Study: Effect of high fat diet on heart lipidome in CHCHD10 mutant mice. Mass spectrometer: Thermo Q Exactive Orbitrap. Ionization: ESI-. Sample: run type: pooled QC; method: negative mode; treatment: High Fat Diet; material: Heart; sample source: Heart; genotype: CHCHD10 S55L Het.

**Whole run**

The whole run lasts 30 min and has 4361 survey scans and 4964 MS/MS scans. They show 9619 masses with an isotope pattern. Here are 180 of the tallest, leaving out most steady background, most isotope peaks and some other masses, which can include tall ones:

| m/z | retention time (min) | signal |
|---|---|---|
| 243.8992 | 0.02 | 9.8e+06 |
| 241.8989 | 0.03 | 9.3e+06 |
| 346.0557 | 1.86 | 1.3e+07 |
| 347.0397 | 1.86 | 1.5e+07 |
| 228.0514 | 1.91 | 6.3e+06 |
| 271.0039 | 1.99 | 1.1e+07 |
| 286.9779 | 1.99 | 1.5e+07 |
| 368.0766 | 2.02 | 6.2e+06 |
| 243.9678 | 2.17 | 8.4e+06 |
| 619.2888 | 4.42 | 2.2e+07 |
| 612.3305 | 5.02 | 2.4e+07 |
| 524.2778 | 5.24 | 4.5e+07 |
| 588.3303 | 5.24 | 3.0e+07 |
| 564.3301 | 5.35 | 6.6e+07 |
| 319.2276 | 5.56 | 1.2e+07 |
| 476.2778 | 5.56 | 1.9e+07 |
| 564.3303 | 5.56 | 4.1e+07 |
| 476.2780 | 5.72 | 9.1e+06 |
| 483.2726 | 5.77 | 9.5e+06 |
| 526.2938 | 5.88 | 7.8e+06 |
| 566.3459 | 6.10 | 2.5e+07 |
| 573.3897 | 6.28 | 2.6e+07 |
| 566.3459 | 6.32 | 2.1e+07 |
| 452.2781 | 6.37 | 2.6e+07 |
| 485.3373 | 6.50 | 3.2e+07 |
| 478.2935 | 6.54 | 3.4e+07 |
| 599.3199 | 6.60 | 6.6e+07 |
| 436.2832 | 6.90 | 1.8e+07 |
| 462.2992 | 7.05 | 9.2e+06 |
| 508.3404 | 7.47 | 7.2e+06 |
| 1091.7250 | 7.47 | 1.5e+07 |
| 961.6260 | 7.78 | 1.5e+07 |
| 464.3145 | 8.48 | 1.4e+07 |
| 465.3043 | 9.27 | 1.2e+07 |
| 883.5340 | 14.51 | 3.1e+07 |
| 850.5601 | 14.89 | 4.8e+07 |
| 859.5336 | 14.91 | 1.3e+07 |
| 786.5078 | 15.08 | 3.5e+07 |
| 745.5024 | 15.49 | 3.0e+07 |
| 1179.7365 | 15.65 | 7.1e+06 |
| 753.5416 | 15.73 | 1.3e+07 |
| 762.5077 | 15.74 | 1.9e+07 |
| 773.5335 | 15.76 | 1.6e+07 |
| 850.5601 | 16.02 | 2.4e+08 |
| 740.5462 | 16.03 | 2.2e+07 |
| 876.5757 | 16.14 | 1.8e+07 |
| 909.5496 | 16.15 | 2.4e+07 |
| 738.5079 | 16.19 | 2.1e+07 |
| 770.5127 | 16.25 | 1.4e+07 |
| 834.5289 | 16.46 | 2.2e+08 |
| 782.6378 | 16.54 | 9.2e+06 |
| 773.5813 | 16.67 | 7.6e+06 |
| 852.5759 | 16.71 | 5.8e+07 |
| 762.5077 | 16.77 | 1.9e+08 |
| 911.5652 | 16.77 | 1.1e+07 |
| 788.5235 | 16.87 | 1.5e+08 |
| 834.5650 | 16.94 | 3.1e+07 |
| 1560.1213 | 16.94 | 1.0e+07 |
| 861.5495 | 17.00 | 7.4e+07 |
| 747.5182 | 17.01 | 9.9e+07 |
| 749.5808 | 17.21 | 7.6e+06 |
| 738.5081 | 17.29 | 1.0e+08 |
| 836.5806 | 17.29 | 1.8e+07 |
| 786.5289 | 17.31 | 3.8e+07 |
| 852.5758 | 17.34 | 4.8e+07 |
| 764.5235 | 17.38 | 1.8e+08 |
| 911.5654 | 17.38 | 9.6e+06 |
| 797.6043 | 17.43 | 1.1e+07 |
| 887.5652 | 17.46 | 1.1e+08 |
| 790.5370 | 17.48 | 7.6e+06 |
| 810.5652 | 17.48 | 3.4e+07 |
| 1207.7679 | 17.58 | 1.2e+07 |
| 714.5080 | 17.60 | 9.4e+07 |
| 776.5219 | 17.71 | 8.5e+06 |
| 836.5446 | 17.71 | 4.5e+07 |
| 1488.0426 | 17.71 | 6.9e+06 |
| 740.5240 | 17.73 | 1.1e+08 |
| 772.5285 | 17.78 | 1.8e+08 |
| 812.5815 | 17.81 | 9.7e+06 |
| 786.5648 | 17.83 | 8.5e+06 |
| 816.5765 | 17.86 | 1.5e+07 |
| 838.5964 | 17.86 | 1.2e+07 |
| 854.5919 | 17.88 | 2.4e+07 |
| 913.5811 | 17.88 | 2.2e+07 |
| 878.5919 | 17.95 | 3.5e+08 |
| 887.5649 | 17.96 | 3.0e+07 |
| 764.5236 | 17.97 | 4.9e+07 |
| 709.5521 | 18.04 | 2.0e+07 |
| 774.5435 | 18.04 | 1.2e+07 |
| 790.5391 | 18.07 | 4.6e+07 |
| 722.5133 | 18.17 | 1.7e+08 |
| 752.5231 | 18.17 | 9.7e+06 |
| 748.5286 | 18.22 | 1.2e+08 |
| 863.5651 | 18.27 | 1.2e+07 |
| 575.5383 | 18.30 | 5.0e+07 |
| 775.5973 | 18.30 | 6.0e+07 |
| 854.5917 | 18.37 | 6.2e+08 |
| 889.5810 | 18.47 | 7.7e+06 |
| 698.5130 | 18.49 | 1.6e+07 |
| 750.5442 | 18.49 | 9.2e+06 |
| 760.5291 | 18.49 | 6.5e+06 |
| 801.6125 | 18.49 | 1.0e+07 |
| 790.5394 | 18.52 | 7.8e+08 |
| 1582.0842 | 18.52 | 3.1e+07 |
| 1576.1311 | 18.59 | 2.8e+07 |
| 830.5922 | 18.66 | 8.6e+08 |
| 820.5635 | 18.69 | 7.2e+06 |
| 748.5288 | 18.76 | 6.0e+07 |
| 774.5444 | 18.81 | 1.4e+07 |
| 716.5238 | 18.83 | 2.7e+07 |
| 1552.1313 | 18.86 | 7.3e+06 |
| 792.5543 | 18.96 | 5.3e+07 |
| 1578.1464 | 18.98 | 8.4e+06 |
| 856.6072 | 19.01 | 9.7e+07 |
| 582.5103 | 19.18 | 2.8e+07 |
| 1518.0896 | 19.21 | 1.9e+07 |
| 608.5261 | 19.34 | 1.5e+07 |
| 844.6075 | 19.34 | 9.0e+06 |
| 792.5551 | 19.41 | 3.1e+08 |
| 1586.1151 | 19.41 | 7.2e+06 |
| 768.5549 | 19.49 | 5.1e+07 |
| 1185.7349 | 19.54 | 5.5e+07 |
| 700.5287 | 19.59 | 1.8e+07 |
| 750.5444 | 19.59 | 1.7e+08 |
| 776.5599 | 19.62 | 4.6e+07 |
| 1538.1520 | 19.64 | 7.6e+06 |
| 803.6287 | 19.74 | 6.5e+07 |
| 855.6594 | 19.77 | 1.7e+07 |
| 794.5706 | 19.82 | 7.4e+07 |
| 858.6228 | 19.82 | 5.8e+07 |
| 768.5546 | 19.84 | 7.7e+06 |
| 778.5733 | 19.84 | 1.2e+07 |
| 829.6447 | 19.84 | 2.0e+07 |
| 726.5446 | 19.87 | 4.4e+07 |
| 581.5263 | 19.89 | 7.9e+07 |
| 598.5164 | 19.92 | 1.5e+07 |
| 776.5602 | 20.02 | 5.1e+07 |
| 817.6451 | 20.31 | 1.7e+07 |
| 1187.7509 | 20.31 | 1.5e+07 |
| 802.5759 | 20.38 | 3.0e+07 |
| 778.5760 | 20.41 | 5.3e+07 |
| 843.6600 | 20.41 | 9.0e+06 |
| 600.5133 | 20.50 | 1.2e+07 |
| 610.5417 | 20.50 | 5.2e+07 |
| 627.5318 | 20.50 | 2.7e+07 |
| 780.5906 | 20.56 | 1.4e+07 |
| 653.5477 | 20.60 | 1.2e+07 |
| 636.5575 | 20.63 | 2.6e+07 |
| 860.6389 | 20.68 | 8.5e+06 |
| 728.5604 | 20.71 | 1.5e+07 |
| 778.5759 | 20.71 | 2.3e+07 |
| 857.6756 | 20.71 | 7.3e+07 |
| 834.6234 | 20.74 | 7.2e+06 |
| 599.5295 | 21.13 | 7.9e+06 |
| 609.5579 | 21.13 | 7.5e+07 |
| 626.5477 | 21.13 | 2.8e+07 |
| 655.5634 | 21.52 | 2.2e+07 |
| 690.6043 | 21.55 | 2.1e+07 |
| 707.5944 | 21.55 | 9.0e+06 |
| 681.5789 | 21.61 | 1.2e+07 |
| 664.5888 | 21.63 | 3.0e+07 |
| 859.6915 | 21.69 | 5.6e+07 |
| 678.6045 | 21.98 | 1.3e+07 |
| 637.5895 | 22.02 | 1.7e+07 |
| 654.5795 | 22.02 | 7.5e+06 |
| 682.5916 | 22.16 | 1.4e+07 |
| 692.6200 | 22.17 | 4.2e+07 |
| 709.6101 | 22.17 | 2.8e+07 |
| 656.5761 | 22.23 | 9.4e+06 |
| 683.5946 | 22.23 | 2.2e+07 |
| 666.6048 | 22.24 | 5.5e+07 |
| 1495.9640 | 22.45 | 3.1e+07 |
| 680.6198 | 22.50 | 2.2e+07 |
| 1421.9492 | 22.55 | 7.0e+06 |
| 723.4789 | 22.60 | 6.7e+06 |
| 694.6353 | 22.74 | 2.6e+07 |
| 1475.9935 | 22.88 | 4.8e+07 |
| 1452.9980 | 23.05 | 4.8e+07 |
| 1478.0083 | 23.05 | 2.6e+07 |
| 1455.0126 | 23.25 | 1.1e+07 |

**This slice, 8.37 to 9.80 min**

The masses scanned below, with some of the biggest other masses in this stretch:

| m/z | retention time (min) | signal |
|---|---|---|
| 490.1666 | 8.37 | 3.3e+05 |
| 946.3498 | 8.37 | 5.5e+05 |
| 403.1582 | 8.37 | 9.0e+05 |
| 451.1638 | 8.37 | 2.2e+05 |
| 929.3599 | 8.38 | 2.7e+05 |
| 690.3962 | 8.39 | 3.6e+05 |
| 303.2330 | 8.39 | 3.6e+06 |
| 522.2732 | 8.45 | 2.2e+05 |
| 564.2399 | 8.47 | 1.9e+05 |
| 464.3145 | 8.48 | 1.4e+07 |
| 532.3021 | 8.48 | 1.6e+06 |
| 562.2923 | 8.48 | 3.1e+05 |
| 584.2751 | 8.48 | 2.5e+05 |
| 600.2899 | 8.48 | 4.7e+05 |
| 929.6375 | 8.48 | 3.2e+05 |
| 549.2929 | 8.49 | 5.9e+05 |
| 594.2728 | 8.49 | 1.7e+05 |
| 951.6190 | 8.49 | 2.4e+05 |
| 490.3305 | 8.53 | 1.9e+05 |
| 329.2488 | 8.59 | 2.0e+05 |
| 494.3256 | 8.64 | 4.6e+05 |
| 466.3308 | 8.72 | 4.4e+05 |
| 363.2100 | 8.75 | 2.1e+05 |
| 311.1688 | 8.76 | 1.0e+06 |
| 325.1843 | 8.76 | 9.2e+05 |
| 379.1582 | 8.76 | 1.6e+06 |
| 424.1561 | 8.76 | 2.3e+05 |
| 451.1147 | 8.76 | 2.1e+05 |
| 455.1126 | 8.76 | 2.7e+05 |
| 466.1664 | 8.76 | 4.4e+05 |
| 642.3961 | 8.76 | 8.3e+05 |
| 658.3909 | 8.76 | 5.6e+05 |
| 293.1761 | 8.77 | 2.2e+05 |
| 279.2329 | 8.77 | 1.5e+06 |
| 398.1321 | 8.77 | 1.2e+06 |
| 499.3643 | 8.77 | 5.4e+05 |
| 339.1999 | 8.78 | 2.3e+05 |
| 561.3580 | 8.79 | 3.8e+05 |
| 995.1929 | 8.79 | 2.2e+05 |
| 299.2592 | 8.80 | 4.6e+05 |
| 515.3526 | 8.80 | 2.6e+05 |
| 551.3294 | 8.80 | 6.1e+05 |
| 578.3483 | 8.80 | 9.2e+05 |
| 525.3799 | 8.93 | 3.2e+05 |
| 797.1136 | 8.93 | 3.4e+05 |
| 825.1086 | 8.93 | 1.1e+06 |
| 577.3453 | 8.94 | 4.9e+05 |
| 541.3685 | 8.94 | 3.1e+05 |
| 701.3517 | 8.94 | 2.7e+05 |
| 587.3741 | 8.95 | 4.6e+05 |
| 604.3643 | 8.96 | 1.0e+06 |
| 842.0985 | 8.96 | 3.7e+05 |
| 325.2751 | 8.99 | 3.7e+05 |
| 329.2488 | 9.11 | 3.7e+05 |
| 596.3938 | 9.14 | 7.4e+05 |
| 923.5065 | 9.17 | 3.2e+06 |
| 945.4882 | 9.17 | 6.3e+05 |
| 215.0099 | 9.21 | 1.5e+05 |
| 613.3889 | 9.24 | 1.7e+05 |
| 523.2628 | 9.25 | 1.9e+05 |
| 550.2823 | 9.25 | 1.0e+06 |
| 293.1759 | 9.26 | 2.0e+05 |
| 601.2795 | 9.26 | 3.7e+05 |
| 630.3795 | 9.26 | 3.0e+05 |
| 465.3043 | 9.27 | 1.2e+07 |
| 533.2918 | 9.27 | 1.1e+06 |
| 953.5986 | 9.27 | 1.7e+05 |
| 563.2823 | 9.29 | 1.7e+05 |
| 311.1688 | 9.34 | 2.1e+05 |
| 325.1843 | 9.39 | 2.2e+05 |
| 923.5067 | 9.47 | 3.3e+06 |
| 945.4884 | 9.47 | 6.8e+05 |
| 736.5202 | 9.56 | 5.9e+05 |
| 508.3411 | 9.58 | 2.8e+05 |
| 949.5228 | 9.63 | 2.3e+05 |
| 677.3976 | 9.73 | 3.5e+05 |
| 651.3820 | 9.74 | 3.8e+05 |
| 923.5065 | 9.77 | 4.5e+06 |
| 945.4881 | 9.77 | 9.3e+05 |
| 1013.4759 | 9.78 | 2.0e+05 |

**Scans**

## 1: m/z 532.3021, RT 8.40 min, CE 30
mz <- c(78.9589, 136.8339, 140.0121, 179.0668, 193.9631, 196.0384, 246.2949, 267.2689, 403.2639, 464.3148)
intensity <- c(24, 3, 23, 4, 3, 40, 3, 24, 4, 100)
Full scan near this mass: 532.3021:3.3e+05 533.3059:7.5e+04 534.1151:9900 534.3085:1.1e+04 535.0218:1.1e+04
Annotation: Tentatively the lipid LPE O-18:1 (C23H48NO6P, [M-H+HCOONa]-). Another ion of the same compound would help confirm this. Estimated probability 0.58.
Assigned peaks: m/z 464.3148 C23H47NO6P- | m/z 267.2689 C18H35O- | m/z 78.9589 O3P-

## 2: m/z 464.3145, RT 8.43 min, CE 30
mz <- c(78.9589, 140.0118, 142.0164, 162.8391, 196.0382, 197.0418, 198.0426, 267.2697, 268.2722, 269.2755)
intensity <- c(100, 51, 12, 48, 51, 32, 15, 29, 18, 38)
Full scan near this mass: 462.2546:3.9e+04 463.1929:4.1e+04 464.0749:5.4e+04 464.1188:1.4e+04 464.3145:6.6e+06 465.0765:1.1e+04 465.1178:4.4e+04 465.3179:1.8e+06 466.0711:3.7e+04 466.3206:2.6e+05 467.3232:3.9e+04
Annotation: Comes out with scan 1, and together they fit one molecule, C23H48NO6P, as [M-H+HCOONa]- there and [M-H]- here. That would make the ion C23H47NO6P-.
Assigned peaks: m/z 267.2697 C18H35O- | m/z 196.0382 C5H11NO5P- | m/z 140.0118 C2H7NO4P- | m/z 78.9589 O3P-

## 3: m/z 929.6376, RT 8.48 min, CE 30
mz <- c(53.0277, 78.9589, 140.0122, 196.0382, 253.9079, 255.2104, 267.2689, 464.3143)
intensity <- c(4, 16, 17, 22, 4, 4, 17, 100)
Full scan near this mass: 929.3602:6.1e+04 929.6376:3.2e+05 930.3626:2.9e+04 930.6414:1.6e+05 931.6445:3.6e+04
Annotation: Elutes with scan 1, and the two masses fit one molecule, C23H48NO6P, as [M-H+HCOONa]- there and [2M-H]- here. The ion is then C46H95N2O12P2-.
Assigned peaks: m/z 464.3143 C23H47NO6P- | m/z 267.2689 C18H35O- | m/z 196.0382 C5H11NO5P- | m/z 140.0122 C2H7NO4P- | m/z 78.9589 O3P-

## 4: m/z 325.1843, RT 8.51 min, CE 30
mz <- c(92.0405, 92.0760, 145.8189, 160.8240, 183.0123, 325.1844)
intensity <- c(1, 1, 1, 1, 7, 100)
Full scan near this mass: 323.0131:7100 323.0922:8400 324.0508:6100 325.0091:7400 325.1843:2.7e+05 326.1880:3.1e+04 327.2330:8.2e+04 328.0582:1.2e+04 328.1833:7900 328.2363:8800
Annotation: Best ion formula, uncertain: C18H29O3S-. Estimated probability 0.55.
Assigned peaks: m/z 325.1844 C18H29O3S- precursor | m/z 183.0123 C8H7O3S-

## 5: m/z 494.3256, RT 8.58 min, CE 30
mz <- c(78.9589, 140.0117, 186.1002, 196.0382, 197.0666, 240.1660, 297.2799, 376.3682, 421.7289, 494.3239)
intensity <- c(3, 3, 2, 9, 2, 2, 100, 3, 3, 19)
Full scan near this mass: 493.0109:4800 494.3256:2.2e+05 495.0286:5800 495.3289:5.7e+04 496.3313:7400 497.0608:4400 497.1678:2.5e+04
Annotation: Lipid: LPE 19:0 (C24H50NO7P, [M-H]-).
Assigned peaks: m/z 494.3239 C24H49NO7P- precursor | m/z 297.2799 C19H37O2- | m/z 196.0382 C5H11NO5P-

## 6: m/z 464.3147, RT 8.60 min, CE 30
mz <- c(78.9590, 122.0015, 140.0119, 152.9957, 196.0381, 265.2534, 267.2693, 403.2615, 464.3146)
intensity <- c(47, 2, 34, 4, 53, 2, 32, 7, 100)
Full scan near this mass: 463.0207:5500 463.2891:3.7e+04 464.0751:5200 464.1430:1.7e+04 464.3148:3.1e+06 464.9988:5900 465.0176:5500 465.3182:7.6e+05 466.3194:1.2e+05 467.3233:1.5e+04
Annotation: This mass peaks at the same time as that of scan 1, and together they fit one molecule, C23H48NO6P, as [M-H+HCOONa]- there and [M-H]- here. That would make the ion C23H47NO6P-.
Assigned peaks: m/z 464.3146 C23H47NO6P- precursor | m/z 403.2615 C21H40O5P- | m/z 267.2693 C18H35O- | m/z 196.0381 C5H11NO5P- | m/z 152.9957 C3H6O5P- | m/z 140.0119 C2H7NO4P- | m/z 78.9590 O3P-

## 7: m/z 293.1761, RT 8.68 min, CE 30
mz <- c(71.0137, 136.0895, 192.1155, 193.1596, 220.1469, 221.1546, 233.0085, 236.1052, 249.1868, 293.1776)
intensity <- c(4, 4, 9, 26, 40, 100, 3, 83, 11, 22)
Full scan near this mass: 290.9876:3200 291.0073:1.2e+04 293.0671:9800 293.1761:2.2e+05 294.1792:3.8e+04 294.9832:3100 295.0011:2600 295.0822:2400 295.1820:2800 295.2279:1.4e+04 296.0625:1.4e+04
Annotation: Likely CC(C)(C)C1=CC(O)(CCC(=O)O)C=C(C(C)(C)C)C1=O or a close isomer (C17H26O4, [M-H]-). Estimated probability 0.83.
Assigned peaks: m/z 293.1776 C17H25O4- precursor | m/z 249.1868 C16H25O2- | m/z 236.1052 C13H16O4-• | m/z 221.1546 C14H21O2- | m/z 220.1469 C14H20O2-• | m/z 193.1596 C13H21O- | m/z 71.0137 C3H3O2-
Ranked candidates for C17H26O4 [M-H]-: CC(C)(C)C1=CC(O)(CCC(=O)O)C=C(C(C)(C)C)C1=O 0.45 | other 0.55

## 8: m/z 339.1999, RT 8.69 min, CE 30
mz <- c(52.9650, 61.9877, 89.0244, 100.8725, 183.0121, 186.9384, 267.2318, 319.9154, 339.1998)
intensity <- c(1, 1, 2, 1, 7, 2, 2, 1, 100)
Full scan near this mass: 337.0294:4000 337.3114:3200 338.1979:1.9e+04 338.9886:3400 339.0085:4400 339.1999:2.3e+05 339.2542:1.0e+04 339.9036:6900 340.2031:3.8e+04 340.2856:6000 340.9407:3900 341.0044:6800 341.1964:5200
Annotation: Candidate ion formulas, none certain: C19H31O3S- 0.38.

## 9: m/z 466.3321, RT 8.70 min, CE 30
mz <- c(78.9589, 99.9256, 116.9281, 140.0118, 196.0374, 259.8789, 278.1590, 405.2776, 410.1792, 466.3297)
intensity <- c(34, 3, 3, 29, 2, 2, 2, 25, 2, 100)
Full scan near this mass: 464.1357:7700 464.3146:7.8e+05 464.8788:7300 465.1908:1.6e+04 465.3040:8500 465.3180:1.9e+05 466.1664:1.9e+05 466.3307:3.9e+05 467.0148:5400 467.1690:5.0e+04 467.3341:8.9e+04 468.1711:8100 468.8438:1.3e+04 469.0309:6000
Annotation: Tentatively the lipid LPE O-18:0 (C23H50NO6P, [M-H]-). Estimated probability 0.65.
Assigned peaks: m/z 466.3297 C23H49NO6P- precursor | m/z 405.2776 C21H42O5P- | m/z 196.0374 C5H11NO5P- | m/z 140.0118 C2H7NO4P- | m/z 78.9589 O3P-

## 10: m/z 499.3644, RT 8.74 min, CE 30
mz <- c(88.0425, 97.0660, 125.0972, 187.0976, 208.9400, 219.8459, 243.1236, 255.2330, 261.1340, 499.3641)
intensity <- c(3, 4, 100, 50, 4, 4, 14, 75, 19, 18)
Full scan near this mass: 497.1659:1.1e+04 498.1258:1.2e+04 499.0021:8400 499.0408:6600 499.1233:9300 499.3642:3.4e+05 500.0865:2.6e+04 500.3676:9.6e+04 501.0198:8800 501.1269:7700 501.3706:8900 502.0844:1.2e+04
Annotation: Best ion formula, uncertain: C28H51O7-.
Assigned peaks: m/z 499.3641 C28H51O7- precursor | m/z 261.1340 C12H21O6- | m/z 255.2330 C16H31O2- | m/z 243.1236 C12H19O5- | m/z 187.0976 C9H15O4- | m/z 125.0972 C8H13O- | m/z 97.0660 C6H9O-

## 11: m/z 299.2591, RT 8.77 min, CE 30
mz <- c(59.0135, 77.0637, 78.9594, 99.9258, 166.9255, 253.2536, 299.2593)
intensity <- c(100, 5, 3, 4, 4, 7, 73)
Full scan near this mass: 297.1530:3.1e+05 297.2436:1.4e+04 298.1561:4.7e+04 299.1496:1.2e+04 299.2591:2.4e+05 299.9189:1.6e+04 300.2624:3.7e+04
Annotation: The ion is C18H35O3-. Estimated probability 0.99.
Assigned peaks: m/z 299.2593 C18H35O3- precursor | m/z 253.2536 C17H33O- | m/z 59.0135 C2H3O2-

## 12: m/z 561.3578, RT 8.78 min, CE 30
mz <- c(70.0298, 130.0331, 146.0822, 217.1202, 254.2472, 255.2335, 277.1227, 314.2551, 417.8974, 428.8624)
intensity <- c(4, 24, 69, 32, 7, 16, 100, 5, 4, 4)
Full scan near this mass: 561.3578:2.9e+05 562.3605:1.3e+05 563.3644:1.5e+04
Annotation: The ion is C28H53N2O7S-. Estimated probability 0.91.
Assigned peaks: m/z 255.2335 C16H31O2- | m/z 217.1202 C9H17N2O4- | m/z 146.0822 C6H12NO3- | m/z 130.0331 C5H8NOS- | m/z 70.0298 C3H4NO-

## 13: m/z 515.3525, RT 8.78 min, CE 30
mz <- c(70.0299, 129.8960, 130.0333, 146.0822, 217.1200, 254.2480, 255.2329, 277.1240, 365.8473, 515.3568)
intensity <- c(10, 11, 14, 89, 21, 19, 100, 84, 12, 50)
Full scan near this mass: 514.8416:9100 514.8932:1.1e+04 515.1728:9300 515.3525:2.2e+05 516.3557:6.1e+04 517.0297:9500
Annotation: Appears at about the same time as scan 12, and together they fit one molecule, C27H52N2O5S, as [M+HCOO]- there and [M-H]- here. That would make the ion C27H51N2O5S-.
Assigned peaks: m/z 515.3568 C27H51N2O5S- precursor | m/z 255.2329 C16H31O2- | m/z 254.2480 C16H32NO- | m/z 217.1200 C9H17N2O4- | m/z 146.0822 C6H12NO3- | m/z 130.0333 C5H8NOS- | m/z 70.0299 C3H4NO-
Ranked candidates for C27H52N2O5S [M-H]-: CCCCCCCCCCCCCCCC(=O)SCCNC(=O)CCNC(=O)C(O)C(C)(C)CO (in silico) 0.15 | CCCCCCCCCCCCCCCC(=O)OC(C(=O)NCCC(=O)NCCS)C(C)(C)CO (in silico) 0.06 | other 0.79

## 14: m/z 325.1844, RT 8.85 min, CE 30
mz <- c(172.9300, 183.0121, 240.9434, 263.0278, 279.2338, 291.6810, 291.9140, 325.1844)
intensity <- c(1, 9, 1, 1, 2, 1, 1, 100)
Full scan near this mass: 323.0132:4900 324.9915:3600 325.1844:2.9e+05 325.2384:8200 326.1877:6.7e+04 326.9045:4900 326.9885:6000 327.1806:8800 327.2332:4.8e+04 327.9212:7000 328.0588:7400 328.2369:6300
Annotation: C18H29O3S-; most likely C18H30O3S as [M-H]-. No structure assigned. Estimated probability 0.82. Class: Benzene and substituted derivatives.
Assigned peaks: m/z 325.1844 C18H29O3S- precursor | m/z 183.0121 C8H7O3S-
Ranked candidates for C18H30O3S [M-H]-: Dodecylbenzenesulfonic acid, CCCCCCCCCCCCc1ccc(S(=O)(=O)O)cc1 0.48 | 2-dodecylbenzenesulfonic acid, CCCCCCCCCCCCc1ccccc1S(=O)(=O)O 0.09 | 4-dodecan-3-ylbenzenesulfonic acid, CCCCCCCCCC(CC)c1ccc(S(=O)(=O)O)cc1 0.05 | other 0.38

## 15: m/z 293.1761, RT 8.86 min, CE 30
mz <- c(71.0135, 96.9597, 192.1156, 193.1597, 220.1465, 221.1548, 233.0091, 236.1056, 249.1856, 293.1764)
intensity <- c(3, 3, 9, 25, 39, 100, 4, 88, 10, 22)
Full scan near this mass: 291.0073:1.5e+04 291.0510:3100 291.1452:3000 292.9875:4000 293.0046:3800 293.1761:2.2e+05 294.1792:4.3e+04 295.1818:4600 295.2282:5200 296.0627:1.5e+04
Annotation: Likely CC(C)(C)C1=CC(O)(CCC(=O)O)C=C(C(C)(C)C)C1=O or a close isomer (C17H26O4, [M-H]-). Estimated probability 0.83. Class: Prenol lipids.
Assigned peaks: m/z 293.1764 C17H25O4- precursor | m/z 249.1856 C16H25O2- | m/z 236.1056 C13H16O4-• | m/z 221.1548 C14H21O2- | m/z 220.1465 C14H20O2-• | m/z 193.1597 C13H21O-
Ranked candidates for C17H26O4 [M-H]-: CC(C)(C)C1=CC(O)(CCC(=O)O)C=C(C(C)(C)C)C1=O 0.44 | other 0.56

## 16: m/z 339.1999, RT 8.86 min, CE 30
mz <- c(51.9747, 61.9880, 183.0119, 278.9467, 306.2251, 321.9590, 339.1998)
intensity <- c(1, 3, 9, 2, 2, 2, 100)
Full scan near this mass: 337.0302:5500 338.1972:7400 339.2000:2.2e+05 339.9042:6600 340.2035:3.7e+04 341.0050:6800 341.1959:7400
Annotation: Candidate ion formulas, none certain: C19H31O3S- 0.27.

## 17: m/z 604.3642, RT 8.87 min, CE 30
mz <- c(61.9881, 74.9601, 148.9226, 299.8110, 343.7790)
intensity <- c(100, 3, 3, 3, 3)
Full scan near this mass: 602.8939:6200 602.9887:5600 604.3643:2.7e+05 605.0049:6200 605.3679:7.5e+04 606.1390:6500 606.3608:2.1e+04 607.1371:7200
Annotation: Candidate ion formulas, none certain: C37H50NO6- 0.67.

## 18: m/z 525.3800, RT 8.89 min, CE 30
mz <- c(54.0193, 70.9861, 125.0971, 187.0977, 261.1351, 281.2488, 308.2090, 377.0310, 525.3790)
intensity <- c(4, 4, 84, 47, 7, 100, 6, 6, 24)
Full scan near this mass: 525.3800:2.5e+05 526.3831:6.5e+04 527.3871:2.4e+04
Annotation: The ion is C30H53O7-. Estimated probability 1.00. Class: Glycerolipids.
Assigned peaks: m/z 525.3790 C30H53O7- precursor | m/z 281.2488 C18H33O2- | m/z 261.1351 C12H21O6- | m/z 187.0977 C9H15O4- | m/z 125.0971 C8H13O-

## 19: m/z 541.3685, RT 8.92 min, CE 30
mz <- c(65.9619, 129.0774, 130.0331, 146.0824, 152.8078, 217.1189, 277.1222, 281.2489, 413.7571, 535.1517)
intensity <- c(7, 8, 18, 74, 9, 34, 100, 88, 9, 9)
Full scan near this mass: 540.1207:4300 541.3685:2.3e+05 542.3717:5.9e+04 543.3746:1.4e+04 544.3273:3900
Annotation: C29H53N2O5S-; most likely C29H54N2O5S as [M-H]-. No structure assigned. Estimated probability 0.94.
Assigned peaks: m/z 281.2489 C18H33O2- | m/z 277.1222 C11H21N2O4S- | m/z 217.1189 C9H17N2O4- | m/z 146.0824 C6H12NO3- | m/z 130.0331 C5H8NOS-

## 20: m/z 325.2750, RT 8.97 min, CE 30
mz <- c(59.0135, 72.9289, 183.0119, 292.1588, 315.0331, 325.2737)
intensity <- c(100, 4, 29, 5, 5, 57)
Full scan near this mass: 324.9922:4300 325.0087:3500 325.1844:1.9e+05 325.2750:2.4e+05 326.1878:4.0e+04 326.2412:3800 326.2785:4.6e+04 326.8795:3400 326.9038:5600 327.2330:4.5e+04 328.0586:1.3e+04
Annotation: The ion is C20H37O3-. Estimated probability 0.98.
Assigned peaks: m/z 325.2737 C20H37O3- precursor | m/z 59.0135 C2H3O2-

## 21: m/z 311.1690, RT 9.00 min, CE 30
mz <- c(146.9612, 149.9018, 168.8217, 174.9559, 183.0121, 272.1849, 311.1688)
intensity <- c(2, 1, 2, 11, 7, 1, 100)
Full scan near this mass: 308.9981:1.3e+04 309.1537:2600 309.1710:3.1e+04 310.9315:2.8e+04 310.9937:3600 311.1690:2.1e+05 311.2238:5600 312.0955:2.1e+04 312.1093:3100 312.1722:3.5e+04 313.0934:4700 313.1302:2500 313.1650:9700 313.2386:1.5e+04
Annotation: Best ion formula, uncertain: C17H27O3S-. A better scan would help confirm this.

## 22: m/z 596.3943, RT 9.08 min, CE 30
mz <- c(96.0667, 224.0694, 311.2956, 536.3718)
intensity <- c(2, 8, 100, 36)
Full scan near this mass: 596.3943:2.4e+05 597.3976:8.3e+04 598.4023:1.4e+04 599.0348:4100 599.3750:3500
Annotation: Tentatively the lipid LPC 20:0 (C28H58NO7P, [M+HCOO]-). Estimated probability 0.64.
Assigned peaks: m/z 536.3718 C27H55NO7P- | m/z 311.2956 C20H39O2- | m/z 224.0694 C7H15NO5P-

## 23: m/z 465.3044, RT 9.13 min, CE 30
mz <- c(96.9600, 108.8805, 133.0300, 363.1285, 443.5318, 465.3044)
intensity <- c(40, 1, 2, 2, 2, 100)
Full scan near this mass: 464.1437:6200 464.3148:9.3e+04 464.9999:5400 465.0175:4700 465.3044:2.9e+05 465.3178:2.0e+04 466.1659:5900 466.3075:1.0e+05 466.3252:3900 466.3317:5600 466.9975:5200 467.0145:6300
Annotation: [M-H]- of C27H46O4S; a weak lead is cholesterol sulfate, CC(C)CCCC(C)C1CCC2C3CC=C4CC(OS(=O)(=O)O)CCC4(C)C3CCC12C or something close to it. Estimated probability 0.61. Class: Steroids and steroid derivatives.
Assigned peaks: m/z 465.3044 C27H45O4S- precursor | m/z 96.9600 HO4S-
Ranked candidates for C27H46O4S [M-H]-: cholesterol sulfate, CC(C)CCCC(C)C1CCC2C3CC=C4CC(OS(=O)(=O)O)CCC4(C)C3CCC12C 0.38 | CC(CCC(C)(C)C)C1CCC2C3CC=C4CC(OS(=O)(=O)O)CCC4(C)C3CCC12C 0.09 | CC(C)CCCC(C)C1CC2C3CC=C4CC(OS(=O)(=O)O)CCC4(C)C3CCC2(C)C1 0.07 | 5a-cholest-7-en-3b-ol sulfate, CC(C)CCCC(C)C1CCC2C3=CCC4CC(OS(=O)(=O)O)CCC4(C)C3CCC21C 0.05 | other 0.41

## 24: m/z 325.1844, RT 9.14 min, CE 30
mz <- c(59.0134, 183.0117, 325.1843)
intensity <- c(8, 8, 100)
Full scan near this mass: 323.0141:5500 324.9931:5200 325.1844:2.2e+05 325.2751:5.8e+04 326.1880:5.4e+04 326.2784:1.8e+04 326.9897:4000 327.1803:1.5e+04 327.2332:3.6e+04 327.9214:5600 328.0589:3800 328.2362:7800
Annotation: C18H29O3S-; most likely C18H30O3S as [M-H]-. No structure assigned. A better scan would help confirm this. Estimated probability 0.71.
Assigned peaks: m/z 325.1843 C18H29O3S- precursor | m/z 183.0117 C8H7O3S- | m/z 59.0134 C2H3O2-
Ranked candidates for C18H30O3S [M-H]-: 2-dodecylbenzenesulfonic acid, CCCCCCCCCCCCc1ccccc1S(=O)(=O)O 0.26 | 4-dodecan-3-ylbenzenesulfonic acid, CCCCCCCCCC(CC)c1ccc(S(=O)(=O)O)cc1 0.07 | Dodecylbenzenesulfonic acid, CCCCCCCCCCCCc1ccc(S(=O)(=O)O)cc1 0.03 | other 0.64

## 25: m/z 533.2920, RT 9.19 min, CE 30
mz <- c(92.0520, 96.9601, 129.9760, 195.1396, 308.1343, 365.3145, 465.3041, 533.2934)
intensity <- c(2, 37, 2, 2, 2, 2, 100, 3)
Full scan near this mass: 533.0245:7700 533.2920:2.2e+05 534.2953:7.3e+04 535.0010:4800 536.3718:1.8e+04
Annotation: Appears at about the same time as scan 23, and the two masses fit one molecule, C27H46O4S, as [M-H]- there and [M-H+HCOONa]- here. [M-H+HCOONa]- of C27H46O4S; a weak lead is cholesterol sulfate, CC(C)CCCC(C)C1CCC2C3CC=C4CC(OS(=O)(=O)O)CCC4(C)C3CCC12C or something close to it. Estimated probability 0.57. Class: Steroids and steroid derivatives. Another ion of the same compound would help confirm this.
Assigned peaks: m/z 533.2934 C28H46NaO6S- precursor | m/z 465.3041 C27H45O4S- | m/z 96.9601 HO4S-

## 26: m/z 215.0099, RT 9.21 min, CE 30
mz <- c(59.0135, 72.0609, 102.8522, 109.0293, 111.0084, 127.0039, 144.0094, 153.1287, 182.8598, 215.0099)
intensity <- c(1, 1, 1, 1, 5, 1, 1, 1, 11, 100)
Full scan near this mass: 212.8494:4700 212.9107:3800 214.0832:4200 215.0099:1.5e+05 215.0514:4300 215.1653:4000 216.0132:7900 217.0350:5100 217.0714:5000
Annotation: Best ion formula, uncertain: C10H3N2O4-.

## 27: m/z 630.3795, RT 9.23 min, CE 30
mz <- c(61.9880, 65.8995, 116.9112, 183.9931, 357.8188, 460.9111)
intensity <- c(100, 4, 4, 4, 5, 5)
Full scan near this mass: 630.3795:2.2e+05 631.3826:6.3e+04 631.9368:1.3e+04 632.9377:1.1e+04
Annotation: Candidate ion formulas, none certain: C39H52NO6- 0.36; C32H57NO9P- 0.09.

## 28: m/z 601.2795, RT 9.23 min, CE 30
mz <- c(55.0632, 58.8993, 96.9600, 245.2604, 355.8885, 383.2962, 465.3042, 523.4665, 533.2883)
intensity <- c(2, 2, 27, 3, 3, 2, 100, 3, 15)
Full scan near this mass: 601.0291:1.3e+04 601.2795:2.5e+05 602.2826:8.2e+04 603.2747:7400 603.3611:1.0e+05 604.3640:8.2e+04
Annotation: Candidate ion formulas, none certain: C28H45N2O10S- 0.58. The first would be C28H46N2O10S as [M-H]-. Under C28H45N2O10S-: peaks explained: 533.2883 C28H41N2O8-, 465.3042 C27H45O4S-, 96.9600 HO4S-.

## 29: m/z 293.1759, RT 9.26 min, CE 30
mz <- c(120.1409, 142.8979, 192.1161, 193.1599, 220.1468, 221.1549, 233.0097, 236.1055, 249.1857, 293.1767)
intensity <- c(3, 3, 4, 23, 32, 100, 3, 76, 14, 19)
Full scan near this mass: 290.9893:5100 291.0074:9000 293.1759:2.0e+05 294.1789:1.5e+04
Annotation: Likely CC(C)(C)C1=CC(O)(CCC(=O)O)C=C(C(C)(C)C)C1=O or a close isomer (C17H26O4, [M-H]-). Estimated probability 0.81.
Assigned peaks: m/z 293.1767 C17H25O4- precursor | m/z 249.1857 C16H25O2- | m/z 236.1055 C13H16O4-• | m/z 221.1549 C14H21O2- | m/z 220.1468 C14H20O2-• | m/z 193.1599 C13H21O-
Ranked candidates for C17H26O4 [M-H]-: CC(C)(C)C1=CC(O)(CCC(=O)O)C=C(C(C)(C)C)C1=O 0.44 | other 0.56

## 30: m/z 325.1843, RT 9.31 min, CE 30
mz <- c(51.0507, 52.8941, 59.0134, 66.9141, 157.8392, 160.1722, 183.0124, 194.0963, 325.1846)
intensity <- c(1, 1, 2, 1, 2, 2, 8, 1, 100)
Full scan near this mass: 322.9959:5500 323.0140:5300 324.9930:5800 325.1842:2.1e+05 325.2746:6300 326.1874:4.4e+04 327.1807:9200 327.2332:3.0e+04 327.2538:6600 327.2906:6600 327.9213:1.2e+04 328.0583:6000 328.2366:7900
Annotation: C18H29O3S-; most likely C18H30O3S as [M-H]-. No structure assigned. Estimated probability 0.82. Class: Benzene and substituted derivatives.
Assigned peaks: m/z 325.1846 C18H29O3S- precursor | m/z 183.0124 C8H7O3S- | m/z 59.0134 C2H3O2-
Ranked candidates for C18H30O3S [M-H]-: 2-dodecylbenzenesulfonic acid, CCCCCCCCCCCCc1ccccc1S(=O)(=O)O 0.29 | 4-dodecan-3-ylbenzenesulfonic acid, CCCCCCCCCC(CC)c1ccc(S(=O)(=O)O)cc1 0.08 | Dodecylbenzenesulfonic acid, CCCCCCCCCCCCc1ccc(S(=O)(=O)O)cc1 0.04 | other 0.59

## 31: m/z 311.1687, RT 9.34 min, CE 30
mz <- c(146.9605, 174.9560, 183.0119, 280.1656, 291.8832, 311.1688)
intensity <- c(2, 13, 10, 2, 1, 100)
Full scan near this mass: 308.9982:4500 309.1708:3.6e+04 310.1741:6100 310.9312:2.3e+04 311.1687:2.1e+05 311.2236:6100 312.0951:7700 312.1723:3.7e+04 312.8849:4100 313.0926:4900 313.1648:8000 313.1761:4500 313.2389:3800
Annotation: Best ion formula, uncertain: C17H27O3S-.

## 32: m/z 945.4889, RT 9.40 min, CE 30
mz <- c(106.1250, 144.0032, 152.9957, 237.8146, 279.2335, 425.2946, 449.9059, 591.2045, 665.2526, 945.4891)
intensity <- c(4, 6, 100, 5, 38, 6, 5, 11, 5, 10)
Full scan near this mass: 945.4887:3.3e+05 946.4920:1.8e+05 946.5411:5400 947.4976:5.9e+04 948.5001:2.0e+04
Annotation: DLCL 36:4, CCCCCC=CC=CCCCCCCCCC(=O)OCC(O)COP(=O)(O)OCC(O)COP(=O)(O)OCC(O)COC(=O)CCCCCCCCC=CC=CCCCCC or a close isomer (C45H82O15P2, [M+Na-2H]-). Estimated probability 0.91. Class: Glycerophospholipids. Another ion of the same compound would help confirm this.
Assigned peaks: m/z 945.4891 C45H80NaO15P2- precursor | m/z 279.2335 C18H31O2-

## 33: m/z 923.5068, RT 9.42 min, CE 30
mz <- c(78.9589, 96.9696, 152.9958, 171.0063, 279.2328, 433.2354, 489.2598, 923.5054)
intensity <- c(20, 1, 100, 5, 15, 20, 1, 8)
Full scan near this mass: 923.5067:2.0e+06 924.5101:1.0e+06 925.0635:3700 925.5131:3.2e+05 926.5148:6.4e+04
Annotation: Appears at about the same time as scan 32, and together they fit one molecule, C45H82O15P2, as [M+Na-2H]- there and [M-H]- here. The ion is then C45H81O15P2-.
Assigned peaks: m/z 923.5054 C45H81O15P2- precursor | m/z 489.2598 C38H33- | m/z 433.2354 C21H38O7P- | m/z 279.2328 C18H31O2- | m/z 171.0063 C3H8O6P- | m/z 152.9958 C3H6O5P- | m/z 78.9589 O3P-

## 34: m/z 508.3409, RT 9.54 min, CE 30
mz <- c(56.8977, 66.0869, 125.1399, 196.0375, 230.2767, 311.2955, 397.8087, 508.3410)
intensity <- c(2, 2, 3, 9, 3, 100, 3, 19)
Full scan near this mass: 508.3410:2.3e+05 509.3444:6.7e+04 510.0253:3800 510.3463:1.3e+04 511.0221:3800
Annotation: Lipid: LPE 20:0 (C25H52NO7P, [M-H]-).
Assigned peaks: m/z 508.3410 C25H51NO7P- precursor | m/z 311.2955 C20H39O2- | m/z 196.0375 C5H11NO5P-

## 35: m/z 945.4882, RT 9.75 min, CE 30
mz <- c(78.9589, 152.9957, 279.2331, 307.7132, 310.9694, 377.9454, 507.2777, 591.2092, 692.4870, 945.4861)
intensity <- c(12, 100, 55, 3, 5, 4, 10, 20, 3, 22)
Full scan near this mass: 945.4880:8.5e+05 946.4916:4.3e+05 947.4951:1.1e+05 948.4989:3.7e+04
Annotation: DLCL 36:4, CCCCCC=CC=CCCCCCCCCC(=O)OCC(O)COP(=O)(O)OCC(O)COP(=O)(O)OCC(O)COC(=O)CCCCCCCCC=CC=CCCCCC or a close isomer (C45H82O15P2, [M+Na-2H]-). Another ion of the same compound would help confirm this. Estimated probability 0.92.
Assigned peaks: m/z 945.4861 C45H80NaO15P2- precursor | m/z 591.2092 C24H42NaO11P2- | m/z 310.9694 C6H10NaO9P2- | m/z 279.2331 C18H31O2- | m/z 78.9589 O3P-

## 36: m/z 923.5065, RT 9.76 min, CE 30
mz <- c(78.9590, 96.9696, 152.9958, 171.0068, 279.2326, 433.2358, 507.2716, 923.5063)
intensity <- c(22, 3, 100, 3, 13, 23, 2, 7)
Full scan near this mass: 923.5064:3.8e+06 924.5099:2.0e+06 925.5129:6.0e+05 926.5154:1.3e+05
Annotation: Elutes with scan 35, and the two masses fit one molecule, C45H82O15P2, as [M+Na-2H]- there and [M-H]- here. The ion is then C45H81O15P2-.
Assigned peaks: m/z 923.5063 C45H81O15P2- precursor | m/z 507.2716 C24H44O9P- | m/z 433.2358 C21H38O7P- | m/z 279.2326 C18H31O2- | m/z 171.0068 C3H8O6P- | m/z 152.9958 C3H6O5P- | m/z 78.9590 O3P-

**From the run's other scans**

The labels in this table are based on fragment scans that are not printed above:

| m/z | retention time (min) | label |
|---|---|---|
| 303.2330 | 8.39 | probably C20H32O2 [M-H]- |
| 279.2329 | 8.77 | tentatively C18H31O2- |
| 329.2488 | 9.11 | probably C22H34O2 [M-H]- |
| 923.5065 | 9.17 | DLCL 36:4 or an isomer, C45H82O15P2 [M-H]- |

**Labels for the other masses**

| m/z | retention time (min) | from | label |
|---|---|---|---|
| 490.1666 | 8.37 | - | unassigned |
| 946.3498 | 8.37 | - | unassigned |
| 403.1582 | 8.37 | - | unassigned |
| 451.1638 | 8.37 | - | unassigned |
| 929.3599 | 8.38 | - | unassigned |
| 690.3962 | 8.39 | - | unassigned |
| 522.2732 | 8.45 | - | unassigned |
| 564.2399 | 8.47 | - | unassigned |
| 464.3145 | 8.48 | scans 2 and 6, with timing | probably [M-H]- of the molecule that gives 532.3021 (tentatively LPE O-18:1) |
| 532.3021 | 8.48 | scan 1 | tentatively LPE O-18:1, C23H48NO6P [M-H+HCOONa]- |
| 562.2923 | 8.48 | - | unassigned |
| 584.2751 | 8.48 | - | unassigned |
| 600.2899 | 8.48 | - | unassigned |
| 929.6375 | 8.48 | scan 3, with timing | probably [2M-H]- of the molecule that gives 532.3021 (tentatively LPE O-18:1) |
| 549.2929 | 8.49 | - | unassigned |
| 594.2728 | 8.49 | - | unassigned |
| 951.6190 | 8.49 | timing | probably [2M+Na-2H]- of the molecule that gives 532.3021 (tentatively LPE O-18:1) |
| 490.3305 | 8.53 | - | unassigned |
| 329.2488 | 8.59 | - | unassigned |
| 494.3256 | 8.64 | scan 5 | LPE 19:0, C24H50NO7P [M-H]- |
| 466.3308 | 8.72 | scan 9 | tentatively LPE O-18:0, C23H50NO6P [M-H]- |
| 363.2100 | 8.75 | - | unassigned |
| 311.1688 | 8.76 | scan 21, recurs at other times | tentatively C17H27O3S- (perhaps background, or a peak's tail) |
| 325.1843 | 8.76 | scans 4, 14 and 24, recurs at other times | probably C18H30O3S [M-H]- (perhaps background, or a peak's tail) |
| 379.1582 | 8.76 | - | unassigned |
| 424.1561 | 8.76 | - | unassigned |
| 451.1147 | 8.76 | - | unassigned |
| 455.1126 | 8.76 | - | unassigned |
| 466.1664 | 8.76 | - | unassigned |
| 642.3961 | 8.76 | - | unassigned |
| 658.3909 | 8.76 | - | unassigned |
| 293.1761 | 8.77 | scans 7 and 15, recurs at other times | likely CC(C)(C)C1=CC(O)(CCC(=O)O)C=C(C(C)(C)C)C1=O or an isomer, C17H26O4 [M-H]-, usually a lab contaminant (perhaps background, or a peak's tail) |
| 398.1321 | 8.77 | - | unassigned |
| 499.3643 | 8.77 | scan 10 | tentatively C28H51O7- |
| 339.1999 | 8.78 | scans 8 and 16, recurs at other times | unassigned (perhaps background, or a peak's tail) |
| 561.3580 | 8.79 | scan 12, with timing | probably [M+HCOO]- of the molecule that gives 515.3526 (C27H52N2O5S) |
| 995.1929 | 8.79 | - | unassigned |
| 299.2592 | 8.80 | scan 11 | C18H35O3- |
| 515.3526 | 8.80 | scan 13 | probably C27H52N2O5S [M-H]- |
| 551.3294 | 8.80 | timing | probably [M+Cl]- of the molecule that gives 515.3526 (C27H52N2O5S) |
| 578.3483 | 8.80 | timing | probably [M+NO3]- of the molecule that gives 515.3526 (C27H52N2O5S) |
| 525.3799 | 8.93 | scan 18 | C30H53O7- |
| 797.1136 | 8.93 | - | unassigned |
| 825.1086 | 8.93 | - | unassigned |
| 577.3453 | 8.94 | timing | probably [M+Cl]- of the molecule that gives 541.3685 (C29H54N2O5S) |
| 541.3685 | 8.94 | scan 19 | probably C29H54N2O5S [M-H]- |
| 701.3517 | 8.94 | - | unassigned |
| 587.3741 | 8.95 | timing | probably [M+HCOO]- of the molecule that gives 541.3685 (C29H54N2O5S) |
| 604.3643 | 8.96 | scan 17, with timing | probably [M+NO3]- of the molecule that gives 541.3685 (C29H54N2O5S) |
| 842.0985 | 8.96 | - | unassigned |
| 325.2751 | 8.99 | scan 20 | C20H37O3- |
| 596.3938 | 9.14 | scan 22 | tentatively LPC 20:0, C28H58NO7P [M+HCOO]- |
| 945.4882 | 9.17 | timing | probably [M+Na-2H]- of the molecule that gives 923.5065 (DLCL 36:4 or an isomer) |
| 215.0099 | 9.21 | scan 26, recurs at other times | tentatively C10H3N2O4- (perhaps background, or a peak's tail) |
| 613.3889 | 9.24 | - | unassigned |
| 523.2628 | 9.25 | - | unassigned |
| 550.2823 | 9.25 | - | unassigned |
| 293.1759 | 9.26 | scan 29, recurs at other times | likely CC(C)(C)C1=CC(O)(CCC(=O)O)C=C(C(C)(C)C)C1=O or an isomer, C17H26O4 [M-H]-, usually a lab contaminant (perhaps background, or a peak's tail) |
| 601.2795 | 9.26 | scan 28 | unassigned |
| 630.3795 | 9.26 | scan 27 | unassigned |
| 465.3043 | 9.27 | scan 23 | tentatively cholesterol sulfate or an isomer, C27H46O4S [M-H]- |
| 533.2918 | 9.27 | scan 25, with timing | probably [M-H+HCOONa]- of the molecule that gives 465.3043 (tentatively cholesterol sulfate or an isomer) |
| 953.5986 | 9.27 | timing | probably [2M+Na-2H]- of the molecule that gives 465.3043 (tentatively cholesterol sulfate or an isomer) |
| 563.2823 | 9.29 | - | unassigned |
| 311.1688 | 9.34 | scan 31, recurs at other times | tentatively C17H27O3S- (perhaps background, or a peak's tail) |
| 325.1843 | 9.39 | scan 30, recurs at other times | probably C18H30O3S [M-H]- (perhaps background, or a peak's tail) |
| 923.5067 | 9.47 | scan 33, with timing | probably [M-H]- of the molecule that gives 945.4884 (likely DLCL 36:4 or an isomer) |
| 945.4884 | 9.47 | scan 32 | likely DLCL 36:4 or an isomer, C45H82O15P2 [M+Na-2H]- |
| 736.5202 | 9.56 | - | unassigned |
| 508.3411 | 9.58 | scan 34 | LPE 20:0, C25H52NO7P [M-H]- |
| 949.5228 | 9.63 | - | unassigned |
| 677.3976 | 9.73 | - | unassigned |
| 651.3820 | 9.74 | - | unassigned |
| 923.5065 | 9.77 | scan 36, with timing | probably [M-H]- of the molecule that gives 945.4881 (likely DLCL 36:4 or an isomer) |
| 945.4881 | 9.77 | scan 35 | likely DLCL 36:4 or an isomer, C45H82O15P2 [M+Na-2H]- |
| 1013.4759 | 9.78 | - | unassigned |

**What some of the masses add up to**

- At 8.48 min, 4 masses probably come from one molecule, tentatively LPE O-18:1 (C23H48NO6P): 532.3021 [M-H+HCOONa]-, 464.3145 [M-H]-, 929.6375 [2M-H]- and 951.6190 [2M+Na-2H]-.
- At 8.80 min, 4 masses probably come from one molecule, C27H52N2O5S: 515.3526 [M-H]-, 561.3580 [M+HCOO]-, 551.3294 [M+Cl]- and 578.3483 [M+NO3]-.
- At 8.94 min, 4 masses probably come from one molecule, C29H54N2O5S: 541.3685 [M-H]-, 587.3741 [M+HCOO]-, 577.3453 [M+Cl]- and 604.3643 [M+NO3]-.
- At 9.17 min, 2 masses probably come from one molecule, DLCL 36:4 or an isomer (C45H82O15P2): 923.5065 [M-H]- and 945.4882 [M+Na-2H]-.
- At 9.27 min, 3 masses probably come from one molecule, tentatively cholesterol sulfate or an isomer (C27H46O4S): 465.3043 [M-H]-, 533.2918 [M-H+HCOONa]- and 953.5986 [2M+Na-2H]-.
- At 9.47 min, 2 masses probably come from one molecule, likely DLCL 36:4 or an isomer (C45H82O15P2): 945.4884 [M+Na-2H]- and 923.5067 [M-H]-.
- At 9.77 min, 2 masses probably come from one molecule, likely DLCL 36:4 or an isomer (C45H82O15P2): 945.4881 [M+Na-2H]- and 923.5065 [M-H]-.